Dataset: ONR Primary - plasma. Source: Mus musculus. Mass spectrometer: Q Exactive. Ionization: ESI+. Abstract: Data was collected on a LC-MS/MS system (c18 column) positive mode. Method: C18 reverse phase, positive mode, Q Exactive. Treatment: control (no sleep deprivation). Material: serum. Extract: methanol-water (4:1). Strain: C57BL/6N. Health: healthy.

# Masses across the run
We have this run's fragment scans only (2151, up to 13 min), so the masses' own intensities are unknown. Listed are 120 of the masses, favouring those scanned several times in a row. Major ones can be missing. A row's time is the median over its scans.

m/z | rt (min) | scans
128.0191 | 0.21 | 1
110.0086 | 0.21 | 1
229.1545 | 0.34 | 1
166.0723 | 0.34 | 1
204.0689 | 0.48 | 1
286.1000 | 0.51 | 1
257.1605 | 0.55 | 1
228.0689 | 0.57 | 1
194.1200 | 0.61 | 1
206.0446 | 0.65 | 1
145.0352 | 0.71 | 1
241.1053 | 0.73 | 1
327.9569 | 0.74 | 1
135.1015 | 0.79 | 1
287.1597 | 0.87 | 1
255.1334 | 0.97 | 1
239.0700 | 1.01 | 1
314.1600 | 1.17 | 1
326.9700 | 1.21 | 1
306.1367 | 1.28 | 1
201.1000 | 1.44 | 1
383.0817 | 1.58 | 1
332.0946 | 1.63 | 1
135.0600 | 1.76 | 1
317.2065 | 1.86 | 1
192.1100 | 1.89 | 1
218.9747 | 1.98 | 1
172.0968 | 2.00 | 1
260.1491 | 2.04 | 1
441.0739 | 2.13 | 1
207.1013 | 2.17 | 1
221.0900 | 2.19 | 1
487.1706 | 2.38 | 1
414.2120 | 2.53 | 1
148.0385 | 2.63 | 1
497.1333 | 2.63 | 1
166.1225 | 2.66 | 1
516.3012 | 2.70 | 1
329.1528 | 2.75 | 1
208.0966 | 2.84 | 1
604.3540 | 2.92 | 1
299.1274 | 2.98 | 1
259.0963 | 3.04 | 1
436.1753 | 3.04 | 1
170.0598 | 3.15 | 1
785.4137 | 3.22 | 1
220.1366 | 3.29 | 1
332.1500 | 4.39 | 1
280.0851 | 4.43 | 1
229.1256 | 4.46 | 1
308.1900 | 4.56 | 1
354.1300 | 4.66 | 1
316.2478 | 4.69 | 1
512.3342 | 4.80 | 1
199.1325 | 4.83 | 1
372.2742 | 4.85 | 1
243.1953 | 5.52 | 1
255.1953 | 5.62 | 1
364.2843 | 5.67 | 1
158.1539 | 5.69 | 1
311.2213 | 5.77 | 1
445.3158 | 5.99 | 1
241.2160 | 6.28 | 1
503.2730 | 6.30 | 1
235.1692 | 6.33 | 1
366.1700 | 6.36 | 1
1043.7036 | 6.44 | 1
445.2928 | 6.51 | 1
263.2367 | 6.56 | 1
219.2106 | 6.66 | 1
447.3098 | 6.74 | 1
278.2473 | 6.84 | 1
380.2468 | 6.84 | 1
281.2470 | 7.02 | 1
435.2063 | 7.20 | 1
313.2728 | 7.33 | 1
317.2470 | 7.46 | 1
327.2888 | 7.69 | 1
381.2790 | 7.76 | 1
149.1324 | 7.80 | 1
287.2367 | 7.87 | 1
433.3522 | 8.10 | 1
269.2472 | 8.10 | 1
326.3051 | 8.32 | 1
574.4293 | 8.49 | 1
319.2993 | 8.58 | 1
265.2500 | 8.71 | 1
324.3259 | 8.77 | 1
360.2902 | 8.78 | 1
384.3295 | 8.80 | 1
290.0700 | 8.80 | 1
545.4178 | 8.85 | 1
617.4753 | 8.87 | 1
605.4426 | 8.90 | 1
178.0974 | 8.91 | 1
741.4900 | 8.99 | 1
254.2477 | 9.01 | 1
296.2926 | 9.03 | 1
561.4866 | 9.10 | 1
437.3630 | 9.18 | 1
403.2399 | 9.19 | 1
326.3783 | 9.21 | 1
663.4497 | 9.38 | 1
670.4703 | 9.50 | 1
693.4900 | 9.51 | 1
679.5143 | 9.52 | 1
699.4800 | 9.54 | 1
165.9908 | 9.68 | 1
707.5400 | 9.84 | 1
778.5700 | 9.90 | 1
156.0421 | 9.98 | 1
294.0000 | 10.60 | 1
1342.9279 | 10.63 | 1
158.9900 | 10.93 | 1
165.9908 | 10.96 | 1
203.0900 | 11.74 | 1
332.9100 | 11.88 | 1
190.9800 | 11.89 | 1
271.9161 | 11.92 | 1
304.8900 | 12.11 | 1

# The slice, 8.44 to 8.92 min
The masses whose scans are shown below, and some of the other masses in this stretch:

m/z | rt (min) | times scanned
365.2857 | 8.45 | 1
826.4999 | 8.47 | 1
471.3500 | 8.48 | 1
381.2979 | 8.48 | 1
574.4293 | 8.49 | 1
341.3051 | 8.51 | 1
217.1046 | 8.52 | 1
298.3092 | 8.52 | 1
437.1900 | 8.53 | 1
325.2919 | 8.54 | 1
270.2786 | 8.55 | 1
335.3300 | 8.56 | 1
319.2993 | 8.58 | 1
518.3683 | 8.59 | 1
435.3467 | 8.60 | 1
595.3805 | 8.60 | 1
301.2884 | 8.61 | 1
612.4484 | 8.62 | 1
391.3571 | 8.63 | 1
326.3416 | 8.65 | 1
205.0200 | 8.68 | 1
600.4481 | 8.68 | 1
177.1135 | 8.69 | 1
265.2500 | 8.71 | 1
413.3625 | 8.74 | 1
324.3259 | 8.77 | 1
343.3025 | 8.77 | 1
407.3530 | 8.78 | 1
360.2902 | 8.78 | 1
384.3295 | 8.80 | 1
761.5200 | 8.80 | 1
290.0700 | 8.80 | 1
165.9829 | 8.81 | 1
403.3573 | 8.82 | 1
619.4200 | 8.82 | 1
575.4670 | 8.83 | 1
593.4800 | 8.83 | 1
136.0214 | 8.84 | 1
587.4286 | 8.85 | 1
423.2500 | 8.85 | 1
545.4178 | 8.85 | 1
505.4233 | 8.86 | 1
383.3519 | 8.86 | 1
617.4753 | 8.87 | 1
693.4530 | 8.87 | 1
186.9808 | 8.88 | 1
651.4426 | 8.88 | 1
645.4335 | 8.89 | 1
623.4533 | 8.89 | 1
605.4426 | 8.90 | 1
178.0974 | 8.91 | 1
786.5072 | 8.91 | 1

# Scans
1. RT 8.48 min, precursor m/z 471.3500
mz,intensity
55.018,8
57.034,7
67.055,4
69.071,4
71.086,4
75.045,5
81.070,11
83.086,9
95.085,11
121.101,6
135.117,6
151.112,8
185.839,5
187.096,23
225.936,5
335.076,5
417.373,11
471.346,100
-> By mass alone: 151.112 C10H15O+, 135.117 C10H15+, 121.101 C9H13+, 95.085 C7H11+, 83.086 C6H11+, 81.070 C6H9+, 75.045 C3H7O2+, 57.034 C3H5O+, 55.018 C3H3O+. No confident formula. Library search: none.

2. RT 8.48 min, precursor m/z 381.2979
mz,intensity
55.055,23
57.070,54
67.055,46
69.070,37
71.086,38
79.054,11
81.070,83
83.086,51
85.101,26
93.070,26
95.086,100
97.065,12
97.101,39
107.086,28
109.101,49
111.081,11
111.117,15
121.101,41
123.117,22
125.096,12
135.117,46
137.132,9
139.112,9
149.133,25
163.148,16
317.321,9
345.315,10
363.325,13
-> Composition C23H41O4+; not identified further. Estimated probability 1.00. Class: Glycerolipids.
Assigned peaks: 163.148 C12H19+ | 149.133 C11H17+ | 139.112 C9H15O+ | 137.132 C10H17+ | 135.117 C10H15+ | 125.096 C8H13O+ | 123.117 C9H15+ | 121.101 C9H13+ | 111.117 C8H15+ | 111.081 C7H11O+ | 109.101 C8H13+ | 107.086 C8H11+ | 97.101 C7H13+ | 97.065 C6H9O+ | 95.086 C7H11+ | 93.070 C7H9+ | 85.101 C6H13+ | 83.086 C6H11+ | 81.070 C6H9+ | 79.054 C6H7+ | 71.086 C5H11+ | 69.070 C5H9+ | 67.055 C5H7+ | 57.070 C4H9+ | 55.055 C4H7+

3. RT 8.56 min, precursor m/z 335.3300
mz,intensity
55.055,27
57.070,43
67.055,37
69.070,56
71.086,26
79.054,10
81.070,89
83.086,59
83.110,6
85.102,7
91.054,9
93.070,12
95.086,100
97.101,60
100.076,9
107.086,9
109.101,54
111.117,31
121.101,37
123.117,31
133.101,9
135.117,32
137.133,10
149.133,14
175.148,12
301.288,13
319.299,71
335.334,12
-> Composition C23H43O+; not identified further. Estimated probability 0.96.
Assigned peaks: 335.334 C23H43O+ (precursor) | 319.299 C22H39O+ (CH4 lost) | 175.148 C13H19+ | 149.133 C11H17+ | 137.133 C10H17+ | 135.117 C10H15+ | 133.101 C10H13+ | 123.117 C9H15+ | 121.101 C9H13+ | 111.117 C8H15+ | 109.101 C8H13+ | 107.086 C8H11+ | 97.101 C7H13+ | 95.086 C7H11+ | 93.070 C7H9+ | 91.054 C7H7+ | 85.102 C6H13+ | 83.086 C6H11+ | 81.070 C6H9+ | 79.054 C6H7+ | 71.086 C5H11+ | 69.070 C5H9+ | 67.055 C5H7+ | 57.070 C4H9+ | 55.055 C4H7+

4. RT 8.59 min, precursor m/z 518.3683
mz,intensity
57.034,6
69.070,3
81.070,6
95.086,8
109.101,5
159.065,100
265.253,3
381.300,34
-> C27H52NO8+; most likely C27H48O8 as [M+NH4]+. No structure assigned. Estimated probability 0.98.
Assigned peaks: 381.300 C23H41O4+ | 159.065 C7H11O4+ | 109.101 C8H13+ | 95.086 C7H11+ | 81.070 C6H9+ | 57.034 C3H5O+
Candidates for C27H48O8 [M+NH4]+, with the chance of each: 2,3-diacetyloxypropyl 12-acetyloxyoctadecanoate, CCCCCCC(CCCCCCCCCCC(=O)OCC(COC(C)=O)OC(C)=O)OC(C)=O: 0.45 | 1,3-diacetyloxypropan-2-yl 12-acetyloxyoctadecanoate, CCCCCCC(CCCCCCCCCCC(=O)OC(COC(C)=O)COC(C)=O)OC(C)=O: 0.07 | CCCCCCCC(CCCCCCCCCC(=O)OCC(COC(C)=O)OC(C)=O)OC(C)=O: 0.06 | 2,3-diacetyloxypropyl 9-acetyloxyoctadecanoate, CCCCCCCCCC(CCCCCCCC(=O)OCC(COC(C)=O)OC(C)=O)OC(C)=O: 0.04 | 1,3-diacetyloxypropan-2-yl 10-acetyloxyoctadecanoate, CCCCCCCCC(CCCCCCCCC(=O)OC(COC(C)=O)COC(C)=O)OC(C)=O: 0.03 | none of these: 0.35

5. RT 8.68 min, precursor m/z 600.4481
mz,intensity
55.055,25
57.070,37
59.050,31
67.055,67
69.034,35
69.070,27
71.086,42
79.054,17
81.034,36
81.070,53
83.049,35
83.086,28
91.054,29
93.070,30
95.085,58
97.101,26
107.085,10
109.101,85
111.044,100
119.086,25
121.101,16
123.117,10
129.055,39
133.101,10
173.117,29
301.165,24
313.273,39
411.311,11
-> C33H62NO8+; most likely C33H58O8 as [M+NH4]+. No structure assigned. Estimated probability 0.97.
Assigned peaks: 411.311 C24H43O5+ | 313.273 C19H37O3+ | 301.165 C15H25O6+ | 173.117 C9H17O3+ | 133.101 C10H13+ | 129.055 C6H9O3+ | 123.117 C9H15+ | 121.101 C9H13+ | 119.086 C9H11+ | 111.044 C6H7O2+ | 109.101 C8H13+ | 107.085 C8H11+ | 97.101 C7H13+ | 95.085 C7H11+ | 93.070 C7H9+ | 91.054 C7H7+ | 83.086 C6H11+ | 83.049 C5H7O+ | 81.070 C6H9+ | 81.034 C5H5O+ | 79.054 C6H7+ | 71.086 C5H11+ | 69.070 C5H9+ | 69.034 C4H5O+ | 67.055 C5H7+ | 59.050 C3H7O+ | 57.070 C4H9+ | 55.055 C4H7+

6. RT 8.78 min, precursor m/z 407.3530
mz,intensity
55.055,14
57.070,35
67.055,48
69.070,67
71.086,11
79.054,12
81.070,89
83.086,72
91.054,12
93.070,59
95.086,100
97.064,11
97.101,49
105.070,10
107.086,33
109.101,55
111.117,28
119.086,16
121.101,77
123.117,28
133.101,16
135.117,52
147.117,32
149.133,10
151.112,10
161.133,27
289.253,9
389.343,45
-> Composition C26H47O3+; not identified further. Estimated probability 0.99.
Assigned peaks: 389.343 C26H45O2+ (H2O lost) | 289.253 C20H33O+ | 161.133 C12H17+ | 151.112 C10H15O+ | 149.133 C11H17+ | 147.117 C11H15+ | 135.117 C10H15+ | 133.101 C10H13+ | 123.117 C9H15+ | 121.101 C9H13+ | 119.086 C9H11+ | 111.117 C8H15+ | 109.101 C8H13+ | 107.086 C8H11+ | 105.070 C8H9+ | 97.101 C7H13+ | 97.064 C6H9O+ | 95.086 C7H11+ | 93.070 C7H9+ | 91.054 C7H7+ | 83.086 C6H11+ | 81.070 C6H9+ | 79.054 C6H7+ | 71.086 C5H11+ | 69.070 C5H9+ | 67.055 C5H7+ | 57.070 C4H9+ | 55.055 C4H7+

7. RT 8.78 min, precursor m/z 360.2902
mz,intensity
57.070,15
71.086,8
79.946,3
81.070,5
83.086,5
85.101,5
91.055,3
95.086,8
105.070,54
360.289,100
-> Candidate ion formulas, none certain: C23H38NO2+, score 0.81. Top candidate: [M+H]+ of C23H37NO2. Assuming C23H38NO2+: fragment formulas: 105.070 C8H9+, 95.086 C7H11+, 91.055 C7H7+, 85.101 C6H13+, 83.086 C6H11+, 81.070 C6H9+, 71.086 C5H11+, 57.070 C4H9+. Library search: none.

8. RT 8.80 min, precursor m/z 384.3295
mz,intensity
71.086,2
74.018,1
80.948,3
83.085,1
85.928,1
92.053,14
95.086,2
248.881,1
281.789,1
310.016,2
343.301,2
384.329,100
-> By mass alone: 95.086 C7H11+, 83.085 C6H11+, 71.086 C5H11+. Candidate ion formulas, none certain: C23H46NOS+, score 0.28. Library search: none.

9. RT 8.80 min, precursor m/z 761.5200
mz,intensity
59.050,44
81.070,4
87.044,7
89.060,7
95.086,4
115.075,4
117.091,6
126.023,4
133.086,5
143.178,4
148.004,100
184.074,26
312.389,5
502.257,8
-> By mass alone: 117.091 C6H13O2+, 89.060 C4H9O2+, 87.044 C4H7O2+, 59.050 C3H7O+. No confident formula. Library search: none.

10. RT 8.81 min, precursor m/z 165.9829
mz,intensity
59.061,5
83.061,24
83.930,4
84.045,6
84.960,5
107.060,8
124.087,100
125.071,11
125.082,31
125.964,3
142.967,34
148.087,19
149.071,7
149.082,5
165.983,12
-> No confident formula. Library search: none.

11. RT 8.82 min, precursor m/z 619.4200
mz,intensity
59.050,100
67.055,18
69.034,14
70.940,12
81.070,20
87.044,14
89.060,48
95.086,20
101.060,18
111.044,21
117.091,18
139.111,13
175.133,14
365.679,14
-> Best ion formula, uncertain: C36H59O8+. Estimated probability 0.55.
Assigned peaks: 175.133 C9H19O3+ | 139.111 C9H15O+ | 117.091 C6H13O2+ | 111.044 C6H7O2+ | 101.060 C5H9O2+ | 95.086 C7H11+ | 87.044 C4H7O2+ | 81.070 C6H9+ | 69.034 C4H5O+ | 67.055 C5H7+ | 59.050 C3H7O+

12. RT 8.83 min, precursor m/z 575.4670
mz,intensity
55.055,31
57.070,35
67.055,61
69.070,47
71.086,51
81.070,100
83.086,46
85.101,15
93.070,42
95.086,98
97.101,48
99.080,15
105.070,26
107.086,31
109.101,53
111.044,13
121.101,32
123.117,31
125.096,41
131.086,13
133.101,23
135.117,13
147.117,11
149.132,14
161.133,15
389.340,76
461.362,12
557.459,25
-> Best ion formula, uncertain: C36H63O5+.
Assigned peaks: 461.362 C29H49O4+ | 161.133 C12H17+ | 149.132 C11H17+ | 147.117 C11H15+ | 135.117 C10H15+ | 133.101 C10H13+ | 131.086 C10H11+ | 125.096 C8H13O+ | 123.117 C9H15+ | 121.101 C9H13+ | 111.044 C6H7O2+ | 109.101 C8H13+ | 107.086 C8H11+ | 105.070 C8H9+ | 99.080 C6H11O+ | 97.101 C7H13+ | 95.086 C7H11+ | 93.070 C7H9+ | 85.101 C6H13+ | 83.086 C6H11+ | 81.070 C6H9+ | 71.086 C5H11+ | 69.070 C5H9+ | 67.055 C5H7+ | 57.070 C4H9+ | 55.055 C4H7+

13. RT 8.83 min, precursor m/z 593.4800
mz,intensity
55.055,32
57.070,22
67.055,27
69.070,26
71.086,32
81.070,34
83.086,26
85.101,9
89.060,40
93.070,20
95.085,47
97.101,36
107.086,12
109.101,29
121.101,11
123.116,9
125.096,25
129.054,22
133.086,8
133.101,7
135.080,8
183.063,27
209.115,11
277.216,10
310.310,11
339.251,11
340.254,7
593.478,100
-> By mass alone: 135.080 C9H11O+, 133.101 C10H13+, 133.086 C6H13O3+, 129.054 C6H9O3+, 125.096 C8H13O+, 123.116 C9H15+, 121.101 C9H13+, 109.101 C8H13+, 107.086 C8H11+, 97.101 C7H13+, 95.085 C7H11+, 93.070 C7H9+, 89.060 C4H9O2+, 85.101 C6H13+, 83.086 C6H11+, 81.070 C6H9+, 71.086 C5H11+, 69.070 C5H9+, 67.055 C5H7+, 57.070 C4H9+, 55.055 C4H7+. No confident formula. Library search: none.

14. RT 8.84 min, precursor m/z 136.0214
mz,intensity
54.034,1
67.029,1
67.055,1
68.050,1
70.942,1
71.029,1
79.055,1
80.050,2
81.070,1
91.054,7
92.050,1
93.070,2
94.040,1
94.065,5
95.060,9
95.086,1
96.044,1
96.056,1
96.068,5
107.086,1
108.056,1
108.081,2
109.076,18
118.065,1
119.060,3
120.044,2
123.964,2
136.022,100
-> Best ion formula, uncertain: C7H6NS+. This spectrum alone may not be enough to confirm it.

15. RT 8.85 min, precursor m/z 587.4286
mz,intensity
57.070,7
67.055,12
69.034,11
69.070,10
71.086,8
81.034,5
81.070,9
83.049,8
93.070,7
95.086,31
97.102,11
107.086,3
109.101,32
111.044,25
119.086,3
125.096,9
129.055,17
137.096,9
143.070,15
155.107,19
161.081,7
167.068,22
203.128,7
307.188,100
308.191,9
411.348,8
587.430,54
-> By mass alone: 161.081 C7H13O4+, 155.107 C9H15O2+, 143.070 C7H11O3+, 137.096 C9H13O+, 129.055 C6H9O3+, 125.096 C8H13O+, 111.044 C6H7O2+, 109.101 C8H13+, 97.102 C7H13+, 95.086 C7H11+, 93.070 C7H9+, 83.049 C5H7O+, 81.070 C6H9+, 81.034 C5H5O+, 71.086 C5H11+, 69.070 C5H9+, 69.034 C4H5O+, 67.055 C5H7+, 57.070 C4H9+. Candidate ion formulas, none certain: C34H60NaO6+, score 0.08. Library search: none.

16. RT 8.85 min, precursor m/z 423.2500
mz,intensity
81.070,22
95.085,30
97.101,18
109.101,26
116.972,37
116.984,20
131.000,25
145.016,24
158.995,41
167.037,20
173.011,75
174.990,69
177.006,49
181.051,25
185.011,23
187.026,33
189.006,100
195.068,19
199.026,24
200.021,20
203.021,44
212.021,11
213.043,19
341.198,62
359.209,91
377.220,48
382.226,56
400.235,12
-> By mass alone: 109.101 C8H13+, 97.101 C7H13+, 95.085 C7H11+, 81.070 C6H9+. No confident formula. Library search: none.

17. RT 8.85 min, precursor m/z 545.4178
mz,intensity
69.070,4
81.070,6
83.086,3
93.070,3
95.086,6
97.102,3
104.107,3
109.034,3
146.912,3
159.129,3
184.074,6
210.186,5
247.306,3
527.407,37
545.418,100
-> Best ion formula, uncertain: C34H57O5+. A better scan would help confirm this.

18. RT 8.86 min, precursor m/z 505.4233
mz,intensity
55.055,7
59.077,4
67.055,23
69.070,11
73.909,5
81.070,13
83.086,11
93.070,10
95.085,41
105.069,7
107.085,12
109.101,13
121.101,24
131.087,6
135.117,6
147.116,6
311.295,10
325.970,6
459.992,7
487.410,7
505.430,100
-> Candidate ion formulas, none certain: C32H57O4+, score 0.86. Assuming C32H57O4+: assigned product ions: 311.295 C20H39O2+, 147.116 C11H15+, 135.117 C10H15+, 121.101 C9H13+, 109.101 C8H13+, 107.085 C8H11+, 105.069 C8H9+, 95.085 C7H11+, 93.070 C7H9+, 83.086 C6H11+, 81.070 C6H9+, 69.070 C5H9+, 67.055 C5H7+, 55.055 C4H7+. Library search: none.

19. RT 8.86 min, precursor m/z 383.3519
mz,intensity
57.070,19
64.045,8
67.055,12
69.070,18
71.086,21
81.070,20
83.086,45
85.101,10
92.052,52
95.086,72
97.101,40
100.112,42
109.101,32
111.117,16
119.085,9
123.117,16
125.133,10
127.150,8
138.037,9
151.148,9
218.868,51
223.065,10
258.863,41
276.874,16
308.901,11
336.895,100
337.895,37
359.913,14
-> Best ion formula, uncertain: C24H47O3+. Some main peaks are unassigned, so the spectrum may be mixed.

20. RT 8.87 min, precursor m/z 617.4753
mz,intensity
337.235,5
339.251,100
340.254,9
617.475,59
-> Best ion formula, uncertain: C36H66NaO6+. A better scan would help confirm this. Estimated probability 0.70.
Assigned peaks: 617.475 C36H66NaO6+ (precursor) | 339.251 C18H36NaO4+ | 337.235 C18H34NaO4+

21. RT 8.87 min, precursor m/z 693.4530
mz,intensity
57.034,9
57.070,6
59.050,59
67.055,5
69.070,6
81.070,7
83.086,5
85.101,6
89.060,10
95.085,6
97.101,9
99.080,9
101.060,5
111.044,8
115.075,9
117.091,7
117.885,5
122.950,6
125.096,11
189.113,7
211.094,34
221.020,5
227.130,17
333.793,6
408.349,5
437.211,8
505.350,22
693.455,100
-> Best ion formula, uncertain: C37H66NaO10+.
Assigned peaks: 693.455 C37H66NaO10+ (precursor) | 505.350 C28H50NaO6+ | 211.094 C9H16NaO4+ | 189.113 C9H17O4+ | 125.096 C8H13O+ | 117.091 C6H13O2+ | 115.075 C6H11O2+ | 111.044 C6H7O2+ | 101.060 C5H9O2+ | 99.080 C6H11O+ | 97.101 C7H13+ | 95.085 C7H11+ | 85.101 C6H13+ | 83.086 C6H11+ | 81.070 C6H9+ | 69.070 C5H9+ | 67.055 C5H7+ | 59.050 C3H7O+ | 57.070 C4H9+ | 57.034 C3H5O+

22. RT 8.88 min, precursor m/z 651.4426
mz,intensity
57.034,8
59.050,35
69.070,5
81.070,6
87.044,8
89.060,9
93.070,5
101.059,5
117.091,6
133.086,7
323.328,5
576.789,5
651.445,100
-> By mass alone: 133.086 C6H13O3+, 117.091 C6H13O2+, 101.059 C5H9O2+, 93.070 C7H9+, 89.060 C4H9O2+, 87.044 C4H7O2+, 81.070 C6H9+, 69.070 C5H9+, 59.050 C3H7O+, 57.034 C3H5O+. Candidate ion formulas, none certain: C32H63N2O11+, score 0.20. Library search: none.

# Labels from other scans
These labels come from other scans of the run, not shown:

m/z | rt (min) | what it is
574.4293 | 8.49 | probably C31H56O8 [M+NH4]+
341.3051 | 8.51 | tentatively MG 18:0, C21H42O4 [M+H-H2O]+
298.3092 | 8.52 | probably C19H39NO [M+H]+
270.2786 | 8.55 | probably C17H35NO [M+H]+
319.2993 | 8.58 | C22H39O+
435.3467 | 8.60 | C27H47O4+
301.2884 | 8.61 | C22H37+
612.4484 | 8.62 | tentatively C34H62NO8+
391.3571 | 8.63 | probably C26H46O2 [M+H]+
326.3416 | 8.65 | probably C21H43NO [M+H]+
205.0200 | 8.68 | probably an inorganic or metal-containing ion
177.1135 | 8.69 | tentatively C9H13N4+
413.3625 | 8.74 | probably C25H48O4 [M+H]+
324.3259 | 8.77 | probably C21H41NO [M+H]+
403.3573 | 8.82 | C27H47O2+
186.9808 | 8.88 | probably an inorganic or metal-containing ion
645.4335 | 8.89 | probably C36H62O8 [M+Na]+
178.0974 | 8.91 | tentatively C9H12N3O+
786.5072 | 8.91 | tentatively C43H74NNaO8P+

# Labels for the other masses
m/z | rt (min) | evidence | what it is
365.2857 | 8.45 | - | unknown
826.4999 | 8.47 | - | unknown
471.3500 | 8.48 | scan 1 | unknown
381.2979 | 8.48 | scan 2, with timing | C23H41O4+, though it may just be [M+Na]+ of the molecule that gives 341.3051 (tentatively MG 18:0)
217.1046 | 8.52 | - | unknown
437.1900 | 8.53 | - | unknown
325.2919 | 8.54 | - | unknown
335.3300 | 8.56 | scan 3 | C23H43O+
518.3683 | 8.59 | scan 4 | probably C27H48O8 [M+NH4]+
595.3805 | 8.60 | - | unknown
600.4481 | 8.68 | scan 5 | probably C33H58O8 [M+NH4]+
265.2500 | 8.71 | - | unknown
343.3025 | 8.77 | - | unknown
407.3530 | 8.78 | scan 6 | C26H47O3+
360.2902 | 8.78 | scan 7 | unknown
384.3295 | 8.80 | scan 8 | unknown
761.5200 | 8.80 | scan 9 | unknown
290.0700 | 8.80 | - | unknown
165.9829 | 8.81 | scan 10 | unknown
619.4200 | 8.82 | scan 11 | tentatively C36H59O8+
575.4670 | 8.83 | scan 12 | tentatively C36H63O5+
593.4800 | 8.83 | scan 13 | unknown
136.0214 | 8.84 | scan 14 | tentatively C7H6NS+
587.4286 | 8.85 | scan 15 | unknown
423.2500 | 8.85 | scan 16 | unknown
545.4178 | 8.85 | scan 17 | tentatively C34H57O5+
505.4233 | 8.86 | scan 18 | unknown
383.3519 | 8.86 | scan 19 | tentatively C24H47O3+ (the spectrum may be mixed)
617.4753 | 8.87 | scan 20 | tentatively C36H66NaO6+
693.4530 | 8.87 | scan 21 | tentatively C37H66NaO10+
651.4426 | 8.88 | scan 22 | unknown
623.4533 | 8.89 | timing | probably [M+H]+ of the molecule that gives 645.4335 (C36H62O8)
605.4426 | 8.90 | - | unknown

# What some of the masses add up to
- At 8.89 min, 2 masses probably come from one molecule, C36H62O8: 645.4335 [M+Na]+ and 623.4533 [M+H]+.